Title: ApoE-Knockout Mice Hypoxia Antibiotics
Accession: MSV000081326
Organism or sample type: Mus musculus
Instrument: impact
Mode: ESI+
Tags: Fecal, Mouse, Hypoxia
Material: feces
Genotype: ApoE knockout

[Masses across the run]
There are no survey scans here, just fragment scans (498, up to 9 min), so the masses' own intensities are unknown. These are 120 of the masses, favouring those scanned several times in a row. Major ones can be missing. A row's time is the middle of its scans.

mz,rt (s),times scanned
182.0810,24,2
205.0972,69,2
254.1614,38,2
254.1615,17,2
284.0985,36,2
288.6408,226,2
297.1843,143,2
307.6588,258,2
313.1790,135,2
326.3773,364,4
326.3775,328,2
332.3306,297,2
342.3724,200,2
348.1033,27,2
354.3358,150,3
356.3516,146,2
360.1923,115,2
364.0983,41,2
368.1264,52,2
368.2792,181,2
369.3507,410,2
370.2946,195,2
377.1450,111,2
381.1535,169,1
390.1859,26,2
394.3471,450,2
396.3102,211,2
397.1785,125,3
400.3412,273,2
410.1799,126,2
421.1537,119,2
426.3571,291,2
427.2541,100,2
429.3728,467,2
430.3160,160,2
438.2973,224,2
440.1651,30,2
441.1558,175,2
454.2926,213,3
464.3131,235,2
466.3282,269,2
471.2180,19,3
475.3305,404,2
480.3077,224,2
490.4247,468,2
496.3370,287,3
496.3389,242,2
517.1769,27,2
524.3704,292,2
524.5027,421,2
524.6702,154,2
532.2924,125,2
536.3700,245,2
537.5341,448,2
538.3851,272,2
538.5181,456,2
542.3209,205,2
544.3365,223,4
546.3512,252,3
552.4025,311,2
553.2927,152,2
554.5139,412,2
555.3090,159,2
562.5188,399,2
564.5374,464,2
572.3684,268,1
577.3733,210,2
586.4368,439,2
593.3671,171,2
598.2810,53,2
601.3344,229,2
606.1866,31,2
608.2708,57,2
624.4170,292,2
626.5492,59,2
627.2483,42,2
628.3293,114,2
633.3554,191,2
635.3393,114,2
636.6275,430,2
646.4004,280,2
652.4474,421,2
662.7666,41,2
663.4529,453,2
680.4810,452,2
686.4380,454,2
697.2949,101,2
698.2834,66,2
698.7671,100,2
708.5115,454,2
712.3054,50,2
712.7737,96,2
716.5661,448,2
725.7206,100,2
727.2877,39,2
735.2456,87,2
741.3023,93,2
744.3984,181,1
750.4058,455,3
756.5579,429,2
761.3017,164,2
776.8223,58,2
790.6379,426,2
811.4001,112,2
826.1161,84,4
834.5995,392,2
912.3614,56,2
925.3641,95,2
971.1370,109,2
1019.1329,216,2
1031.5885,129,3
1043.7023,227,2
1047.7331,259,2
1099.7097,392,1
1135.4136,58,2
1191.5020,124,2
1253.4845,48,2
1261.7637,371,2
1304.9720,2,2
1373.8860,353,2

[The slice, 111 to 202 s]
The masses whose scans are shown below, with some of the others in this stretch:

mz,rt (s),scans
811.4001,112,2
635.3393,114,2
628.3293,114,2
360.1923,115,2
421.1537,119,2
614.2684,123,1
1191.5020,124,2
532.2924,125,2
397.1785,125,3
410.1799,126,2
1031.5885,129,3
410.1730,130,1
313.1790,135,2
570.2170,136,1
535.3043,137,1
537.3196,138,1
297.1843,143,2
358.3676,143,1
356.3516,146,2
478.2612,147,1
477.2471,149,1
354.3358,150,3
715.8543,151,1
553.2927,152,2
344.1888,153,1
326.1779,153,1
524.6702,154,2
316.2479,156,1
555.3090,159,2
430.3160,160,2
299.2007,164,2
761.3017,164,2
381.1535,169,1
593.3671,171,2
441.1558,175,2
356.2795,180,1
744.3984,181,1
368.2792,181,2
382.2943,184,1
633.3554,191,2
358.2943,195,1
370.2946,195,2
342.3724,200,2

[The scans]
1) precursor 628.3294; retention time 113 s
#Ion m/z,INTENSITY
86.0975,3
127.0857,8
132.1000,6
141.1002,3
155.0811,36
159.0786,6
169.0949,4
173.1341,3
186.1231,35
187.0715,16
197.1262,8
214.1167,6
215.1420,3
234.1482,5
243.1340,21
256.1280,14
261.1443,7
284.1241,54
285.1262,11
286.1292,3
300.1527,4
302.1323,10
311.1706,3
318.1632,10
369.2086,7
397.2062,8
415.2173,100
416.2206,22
C27H46N7O10+; most likely C27H45N7O10 as [M+H]+. No structure assigned.
Peak assignments: 127.0857 = C6H11N2O+; 155.0811 = C7H11N2O2+; 186.1231 = C8H16N3O2+; 234.1482 = C14H20NO2+; 256.1280 = C11H18N3O4+; 369.2086 = C12H29N6O7+; 415.2173 = C18H31N4O7+
Chance of each structure for C27H45N7O10 [M+H]+: CCC(C)C(NC(=O)C(CCC(=O)O)NC(=O)CNC(=O)C1CCCN1C(=O)C(NC(=O)C(N)CC(N)=O)C(C)C)C(=O)O (in silico) (8%); CC(C)CC(NC(=O)C(CCC(=O)O)NC(=O)CNC(=O)C1CCCN1C(=O)C(NC(=O)C(N)CC(N)=O)C(C)C)C(=O)O (in silico) (3%); something else (89%)

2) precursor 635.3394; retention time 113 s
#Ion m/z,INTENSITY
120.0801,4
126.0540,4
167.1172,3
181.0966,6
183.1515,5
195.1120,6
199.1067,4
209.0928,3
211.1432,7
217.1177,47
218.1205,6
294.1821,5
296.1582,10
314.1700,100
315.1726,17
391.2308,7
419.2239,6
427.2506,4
C30H47N6O9+; most likely C30H46N6O9 as [M+H]+. No structure assigned. Likely class: Polypeptides.
Peak assignments: 126.0540 = C6H8NO2+; 181.0966 = C9H13N2O2+; 195.1120 = C10H15N2O2+; 211.1432 = C11H19N2O2+; 217.1177 = C9H17N2O4+; 314.1700 = C14H24N3O5+; 419.2239 = C16H31N6O7+
Chance of each structure for C30H46N6O9 [M+H]+: CC(C)CC(NC(=O)C1CCCN1C(=O)C1CCC(=O)N1)C(=O)N1CCCC1C(=O)N1CCCC1C(=O)NC(C(=O)O)C(C)O (in silico) (13%); CCC(C)C(NC(=O)C1CCCN1C(=O)C1CCC(=O)N1)C(=O)N1CCCC1C(=O)N1CCCC1C(=O)NC(C(=O)O)C(C)O (in silico) (3%); something else (84%)

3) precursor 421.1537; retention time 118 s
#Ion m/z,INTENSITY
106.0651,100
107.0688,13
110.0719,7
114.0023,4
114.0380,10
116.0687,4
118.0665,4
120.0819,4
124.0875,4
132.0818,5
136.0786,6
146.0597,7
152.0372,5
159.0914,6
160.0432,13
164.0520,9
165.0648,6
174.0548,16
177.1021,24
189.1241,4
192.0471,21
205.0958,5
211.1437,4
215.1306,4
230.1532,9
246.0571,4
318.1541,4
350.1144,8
C19H25N4O5S+; most likely C19H24N4O5S as [M+H]+. No structure assigned.
Peak assignments: 106.0651 = C7H8N+; 110.0719 = C5H8N3+; 114.0380 = C5H8NS+; 124.0875 = C6H10N3+; 136.0786 = C5H14NOS+; 146.0597 = C9H8NO+; 152.0372 = C4H10NO3S+; 159.0914 = C10H11N2+; 160.0432 = C6H10NO2S+; 164.0520 = C9H10NS+; 165.0648 = C8H9N2O2+; 174.0548 = C10H8NO2+; 177.1021 = C10H13N2O+; 192.0471 = C10H10NOS+; 211.1437 = C11H19N2O2+; 230.1532 = C15H20NO+ loss of C4H5N3O4S; 246.0571 = C13H12NO2S+ loss of C6H13N3O3
Chance of each structure for C19H24N4O5S [M+H]+: CC(N)C(=O)NC(C(=O)NC1C(=O)N2C1SC(C)(C)C2C(=O)O)c1ccccc1 (55%); CNCC(=O)NC(C(=O)NC1C(=O)N2C1SC(C)(C)C2C(=O)O)c1ccccc1 (in silico) (8%); something else (37%)

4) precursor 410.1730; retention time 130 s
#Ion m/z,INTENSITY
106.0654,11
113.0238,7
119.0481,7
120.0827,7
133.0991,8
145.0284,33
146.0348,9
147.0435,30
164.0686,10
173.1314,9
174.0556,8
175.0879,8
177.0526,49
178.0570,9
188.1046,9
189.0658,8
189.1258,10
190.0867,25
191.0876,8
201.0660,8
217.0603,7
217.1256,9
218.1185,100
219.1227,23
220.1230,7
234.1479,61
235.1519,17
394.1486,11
Small ions: 113.0238 C5H5O3+, 106.0654 C7H8N+.

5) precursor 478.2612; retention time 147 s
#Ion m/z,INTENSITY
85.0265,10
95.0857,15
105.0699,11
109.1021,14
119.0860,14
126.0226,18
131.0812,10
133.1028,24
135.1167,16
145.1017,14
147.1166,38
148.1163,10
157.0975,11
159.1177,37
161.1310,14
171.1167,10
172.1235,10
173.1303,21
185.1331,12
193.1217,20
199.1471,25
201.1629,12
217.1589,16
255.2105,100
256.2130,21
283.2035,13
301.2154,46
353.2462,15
The ion is C26H40NO5S+. This scan alone may not settle the call.
Peak assignments: 95.0857 = C7H11+; 105.0699 = C8H9+; 119.0860 = C9H11+; 126.0226 = C2H8NO3S+; 135.1167 = C10H15+; 145.1017 = C11H13+; 147.1166 = C11H15+; 148.1163 = C7H18NS+; 171.1167 = C13H15+; 185.1331 = C14H17+; 193.1217 = C12H17O2+; 199.1471 = C15H19+; 201.1629 = C15H21+; 217.1589 = C15H21O+; 255.2105 = C19H27+; 301.2154 = C20H29O2+ loss of C6H11NO3S; 353.2462 = C24H33O2+ loss of C2H7NO3S

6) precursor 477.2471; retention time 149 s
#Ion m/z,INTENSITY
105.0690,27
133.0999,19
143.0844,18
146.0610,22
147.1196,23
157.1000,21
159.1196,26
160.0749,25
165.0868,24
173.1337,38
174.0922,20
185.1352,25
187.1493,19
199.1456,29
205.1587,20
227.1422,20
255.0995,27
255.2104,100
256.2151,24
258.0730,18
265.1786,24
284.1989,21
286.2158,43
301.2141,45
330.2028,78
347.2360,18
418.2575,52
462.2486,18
The ion is C26H37O8+. This scan alone may not settle the call.

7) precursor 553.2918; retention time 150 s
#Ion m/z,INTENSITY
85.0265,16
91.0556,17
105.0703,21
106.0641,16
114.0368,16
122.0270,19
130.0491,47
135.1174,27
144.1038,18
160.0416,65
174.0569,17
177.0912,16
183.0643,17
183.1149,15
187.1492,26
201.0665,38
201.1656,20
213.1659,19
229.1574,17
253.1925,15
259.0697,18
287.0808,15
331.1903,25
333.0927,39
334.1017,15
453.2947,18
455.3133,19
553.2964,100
Small ions: 135.1174 C10H15+, 130.0491 C5H8NO3+, 105.0703 C8H9+.

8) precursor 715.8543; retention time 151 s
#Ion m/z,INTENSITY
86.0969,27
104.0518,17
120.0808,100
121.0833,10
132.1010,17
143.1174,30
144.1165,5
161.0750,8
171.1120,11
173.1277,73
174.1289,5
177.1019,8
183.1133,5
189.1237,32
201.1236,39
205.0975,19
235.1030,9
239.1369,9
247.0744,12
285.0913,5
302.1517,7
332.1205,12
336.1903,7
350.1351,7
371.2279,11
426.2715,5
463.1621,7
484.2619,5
Small ions: 120.0808 C8H10N+, 86.0969 C5H12N+. Possible markers: 120.0808 (phenylalanine immonium), 86.0969 (leucine or isoleucine immonium).

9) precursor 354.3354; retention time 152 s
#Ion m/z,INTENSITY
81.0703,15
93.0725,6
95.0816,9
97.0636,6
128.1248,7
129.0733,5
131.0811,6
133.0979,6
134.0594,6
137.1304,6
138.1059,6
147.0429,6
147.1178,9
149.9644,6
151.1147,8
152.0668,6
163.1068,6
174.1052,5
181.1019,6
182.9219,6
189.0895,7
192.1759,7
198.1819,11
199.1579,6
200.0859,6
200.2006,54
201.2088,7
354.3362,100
Tentative composition C22H44NO2+.

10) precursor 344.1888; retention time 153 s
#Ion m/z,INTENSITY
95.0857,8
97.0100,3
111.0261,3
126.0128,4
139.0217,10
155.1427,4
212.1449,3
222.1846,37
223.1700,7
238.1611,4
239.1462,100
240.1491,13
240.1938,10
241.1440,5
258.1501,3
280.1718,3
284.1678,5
Tentative composition C17H30NO4S+.
Peak assignments: 95.0857 = C7H11+; 139.0217 = C7H7OS+; 155.1427 = C10H19O+ loss of C7H11NO3S; 222.1846 = C14H24NO+ loss of C3H6O3S; 239.1462 = C14H23OS+ loss of C3H7NO3; 241.1440 = C13H21O4+ loss of C4H9NS; 284.1678 = C15H26NO2S+ loss of C2H4O2

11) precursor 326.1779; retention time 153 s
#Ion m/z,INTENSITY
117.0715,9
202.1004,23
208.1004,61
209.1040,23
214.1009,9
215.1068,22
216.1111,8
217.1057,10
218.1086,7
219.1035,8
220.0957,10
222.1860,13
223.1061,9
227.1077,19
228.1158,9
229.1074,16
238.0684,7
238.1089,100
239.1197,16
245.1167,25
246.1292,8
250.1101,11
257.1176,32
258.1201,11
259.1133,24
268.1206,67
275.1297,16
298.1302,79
Likely calcium adduct ion: CaC11H32N3O3S+.

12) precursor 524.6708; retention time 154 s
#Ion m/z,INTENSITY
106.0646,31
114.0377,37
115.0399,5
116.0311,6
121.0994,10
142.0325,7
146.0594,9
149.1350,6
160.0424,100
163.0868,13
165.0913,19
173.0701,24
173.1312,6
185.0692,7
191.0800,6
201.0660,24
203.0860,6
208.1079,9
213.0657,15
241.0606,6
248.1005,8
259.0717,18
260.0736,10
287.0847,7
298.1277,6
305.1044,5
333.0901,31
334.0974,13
Small ions: 165.0913 C10H13O2+, 106.0646 C7H8N+.

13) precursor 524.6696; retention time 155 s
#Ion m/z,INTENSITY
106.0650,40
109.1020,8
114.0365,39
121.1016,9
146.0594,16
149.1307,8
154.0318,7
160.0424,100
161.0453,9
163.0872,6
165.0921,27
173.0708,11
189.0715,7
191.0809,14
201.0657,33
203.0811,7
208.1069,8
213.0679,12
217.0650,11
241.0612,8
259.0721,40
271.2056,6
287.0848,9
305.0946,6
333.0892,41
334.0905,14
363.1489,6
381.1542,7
Small ions: 121.1016 C9H13+, 106.0650 C7H8N+.

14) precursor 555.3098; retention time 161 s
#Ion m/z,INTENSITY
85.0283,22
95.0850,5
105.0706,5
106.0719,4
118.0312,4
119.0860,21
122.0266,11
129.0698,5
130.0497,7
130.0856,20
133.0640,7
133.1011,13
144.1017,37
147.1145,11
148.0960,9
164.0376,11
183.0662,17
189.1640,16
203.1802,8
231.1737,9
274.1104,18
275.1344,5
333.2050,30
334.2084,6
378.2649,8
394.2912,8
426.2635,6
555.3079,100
Tentative composition C28H47N2O7S+. This scan alone may not settle the call.
Peak assignments: 85.0283 = C4H5O2+; 95.0850 = C7H11+; 105.0706 = C8H9+; 118.0312 = C4H8NOS+; 119.0860 = C9H11+; 122.0266 = C3H8NO2S+; 129.0698 = C10H9+; 130.0497 = C5H8NO3+; 130.0856 = C6H12NO2+; 133.0640 = C9H9O+; 133.1011 = C10H13+; 144.1017 = C7H14NO2+; 148.0960 = C6H14NO3+; 164.0376 = C5H10NO3S+; 189.1640 = C14H21+; 203.1802 = C15H23+; 231.1737 = C16H23O+; 274.1104 = C12H20NO4S+; 275.1344 = C16H21NOS+•; 333.2050 = C20H29O4+; 378.2649 = C22H36NO4+ loss of C6H11NO3S; 426.2635 = C26H36NO4+; 555.3079 = C28H47N2O7S+ (precursor)

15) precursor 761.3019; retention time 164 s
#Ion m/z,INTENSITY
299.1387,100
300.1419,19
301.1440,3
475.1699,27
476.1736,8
[M+H]+ of C39H44N4O12; a weak lead is Bilirubin glucuronide, C=CC1=C(C)C(=Cc2[nH]c(Cc3[nH]c(C=C4NC(=O)C(C)=C4C=C)c(C)c3CCC(=O)O)c(CCC(=O)OC3OC(C(=O)O)C(O)C(O)C3O)c2C)NC1=O or something close to it.
Peak assignments: 299.1387 = C17H19N2O3+; 475.1699 = C23H27N2O9+
Chance of each structure for C39H44N4O12 [M+H]+: Bilirubin glucuronide, C=CC1=C(C)C(=Cc2[nH]c(Cc3[nH]c(C=C4NC(=O)C(C)=C4C=C)c(C)c3CCC(=O)O)c(CCC(=O)OC3OC(C(=O)O)C(O)C(O)C3O)c2C)NC1=O (23%); mono(glucosyluronic acid)bilirubin, C=CC1=C(C)C(=Cc2[nH]c(Cc3[nH]c(C=C4NC(=O)C(C)=C4C=C)c(C)c3CCC(=O)OC3OC(C(=O)O)C(O)C(O)C3O)c(CCC(=O)O)c2C)NC1=O (21%); C=CC1=C(C)C(=Cc2[nH]c(Cc3[nH]c(C=C4NC(=O)C(C)=C4C=C)c(C)c3CCC(=O)O)c(CCC(=O)OC3C(O)C(O)OC(C(=O)O)C3O)c2C)NC1=O (3%); C=CC1=C(C)C(=Cc2[nH]c(Cc3[nH]c(C=C4NC(=O)C(C)=C4C=C)c(C)c3CCC(=O)O)c(CCC(=O)OC3C(O)OC(C(=O)O)C(O)C3O)c2C)NC1=O (3%); something else (50%)

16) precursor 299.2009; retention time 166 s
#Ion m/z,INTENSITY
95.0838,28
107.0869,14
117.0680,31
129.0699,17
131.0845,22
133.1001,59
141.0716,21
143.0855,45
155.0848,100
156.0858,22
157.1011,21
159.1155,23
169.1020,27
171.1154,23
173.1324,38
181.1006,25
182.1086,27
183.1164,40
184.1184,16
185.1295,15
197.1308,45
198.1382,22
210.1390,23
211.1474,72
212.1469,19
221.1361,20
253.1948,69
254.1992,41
The ion is C20H27O2+. This scan alone may not settle the call.
Peak assignments: 129.0699 = C10H9+ loss of C10H18O2; 131.0845 = C10H11+ loss of C10H16O2; 133.1001 = C10H13+ loss of C10H14O2; 143.0855 = C11H11+ loss of C9H16O2; 155.0848 = C12H11+ loss of C8H16O2; 157.1011 = C12H13+ loss of C8H14O2; 173.1324 = C13H17+ loss of C7H10O2; 181.1006 = C14H13+ loss of C6H14O2; 182.1086 = C14H14+•; 183.1164 = C14H15+ loss of C6H12O2; 211.1474 = C16H19+ loss of C4H8O2; 253.1948 = C19H25+ loss of CH2O2

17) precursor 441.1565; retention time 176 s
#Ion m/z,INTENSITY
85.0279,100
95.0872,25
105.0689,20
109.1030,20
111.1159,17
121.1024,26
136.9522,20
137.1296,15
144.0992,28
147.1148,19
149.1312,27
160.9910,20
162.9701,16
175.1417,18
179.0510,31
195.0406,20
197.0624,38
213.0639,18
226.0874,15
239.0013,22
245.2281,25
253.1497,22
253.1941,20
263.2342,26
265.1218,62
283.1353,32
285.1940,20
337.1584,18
Tentative composition C21H29O8S+.

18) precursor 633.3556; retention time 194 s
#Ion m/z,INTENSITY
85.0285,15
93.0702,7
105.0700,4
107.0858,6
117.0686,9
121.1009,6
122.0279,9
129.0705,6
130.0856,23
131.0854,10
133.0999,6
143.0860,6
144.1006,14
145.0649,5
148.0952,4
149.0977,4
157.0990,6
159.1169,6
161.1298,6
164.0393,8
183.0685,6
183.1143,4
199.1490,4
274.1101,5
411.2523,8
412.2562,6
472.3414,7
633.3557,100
Small ions: 159.1169 C12H15+, 143.0860 C11H11+, 131.0854 C10H11+, 121.1009 C9H13+, 107.0858 C8H11+, 105.0700 C8H9+, 93.0702 C7H9+, 85.0285 C4H5O2+.

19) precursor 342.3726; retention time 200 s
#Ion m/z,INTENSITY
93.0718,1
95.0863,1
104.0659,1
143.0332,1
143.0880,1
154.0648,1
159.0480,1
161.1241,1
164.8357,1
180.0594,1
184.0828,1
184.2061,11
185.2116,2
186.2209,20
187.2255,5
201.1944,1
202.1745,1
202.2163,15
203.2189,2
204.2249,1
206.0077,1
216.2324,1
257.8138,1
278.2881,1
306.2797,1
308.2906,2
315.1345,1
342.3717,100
Tentative composition C22H48NO+. This scan alone may not settle the call.
Peak assignments: 95.0863 = C7H11+; 184.2061 = C12H26N+ loss of C10H22O; 186.2209 = C12H28N+ loss of C10H20O; 202.2163 = C12H28NO+ loss of C10H20; 216.2324 = C13H30NO+ loss of C9H18; 342.3717 = C22H48NO+ (precursor)

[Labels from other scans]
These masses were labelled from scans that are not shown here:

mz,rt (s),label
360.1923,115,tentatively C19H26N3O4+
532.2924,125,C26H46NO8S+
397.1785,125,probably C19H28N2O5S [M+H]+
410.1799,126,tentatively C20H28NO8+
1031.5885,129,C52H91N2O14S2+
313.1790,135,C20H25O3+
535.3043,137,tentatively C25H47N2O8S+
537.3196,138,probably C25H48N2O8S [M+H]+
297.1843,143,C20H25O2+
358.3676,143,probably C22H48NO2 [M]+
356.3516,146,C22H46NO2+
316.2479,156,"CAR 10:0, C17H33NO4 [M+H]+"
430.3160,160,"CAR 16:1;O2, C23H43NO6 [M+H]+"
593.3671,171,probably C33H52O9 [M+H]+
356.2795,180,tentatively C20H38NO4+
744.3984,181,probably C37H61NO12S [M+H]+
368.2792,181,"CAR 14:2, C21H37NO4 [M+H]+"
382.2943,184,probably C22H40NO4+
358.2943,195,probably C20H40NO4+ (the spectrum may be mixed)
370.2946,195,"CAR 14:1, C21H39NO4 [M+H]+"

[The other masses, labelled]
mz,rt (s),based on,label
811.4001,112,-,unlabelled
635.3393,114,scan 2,probably C30H46N6O9 [M+H]+
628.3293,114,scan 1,probably C27H45N7O10 [M+H]+
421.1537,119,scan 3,probably C19H24N4O5S [M+H]+
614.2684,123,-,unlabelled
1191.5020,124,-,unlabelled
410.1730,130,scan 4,unlabelled
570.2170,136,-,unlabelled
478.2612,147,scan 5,probably C26H40NO5S+
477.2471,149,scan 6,probably C26H37O8+
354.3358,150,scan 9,tentatively C22H44NO2+
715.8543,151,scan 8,unlabelled
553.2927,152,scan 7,unlabelled
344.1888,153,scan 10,tentatively C17H30NO4S+
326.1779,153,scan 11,probably a calcium adduct ion
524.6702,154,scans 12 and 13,unlabelled
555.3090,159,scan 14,tentatively C28H47N2O7S+
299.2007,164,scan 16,probably C20H27O2+
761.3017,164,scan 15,"tentatively Bilirubin glucuronide or an isomer, C39H44N4O12 [M+H]+"
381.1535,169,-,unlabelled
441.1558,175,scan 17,tentatively C21H29O8S+
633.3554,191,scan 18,unlabelled
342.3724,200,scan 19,tentatively C22H48NO+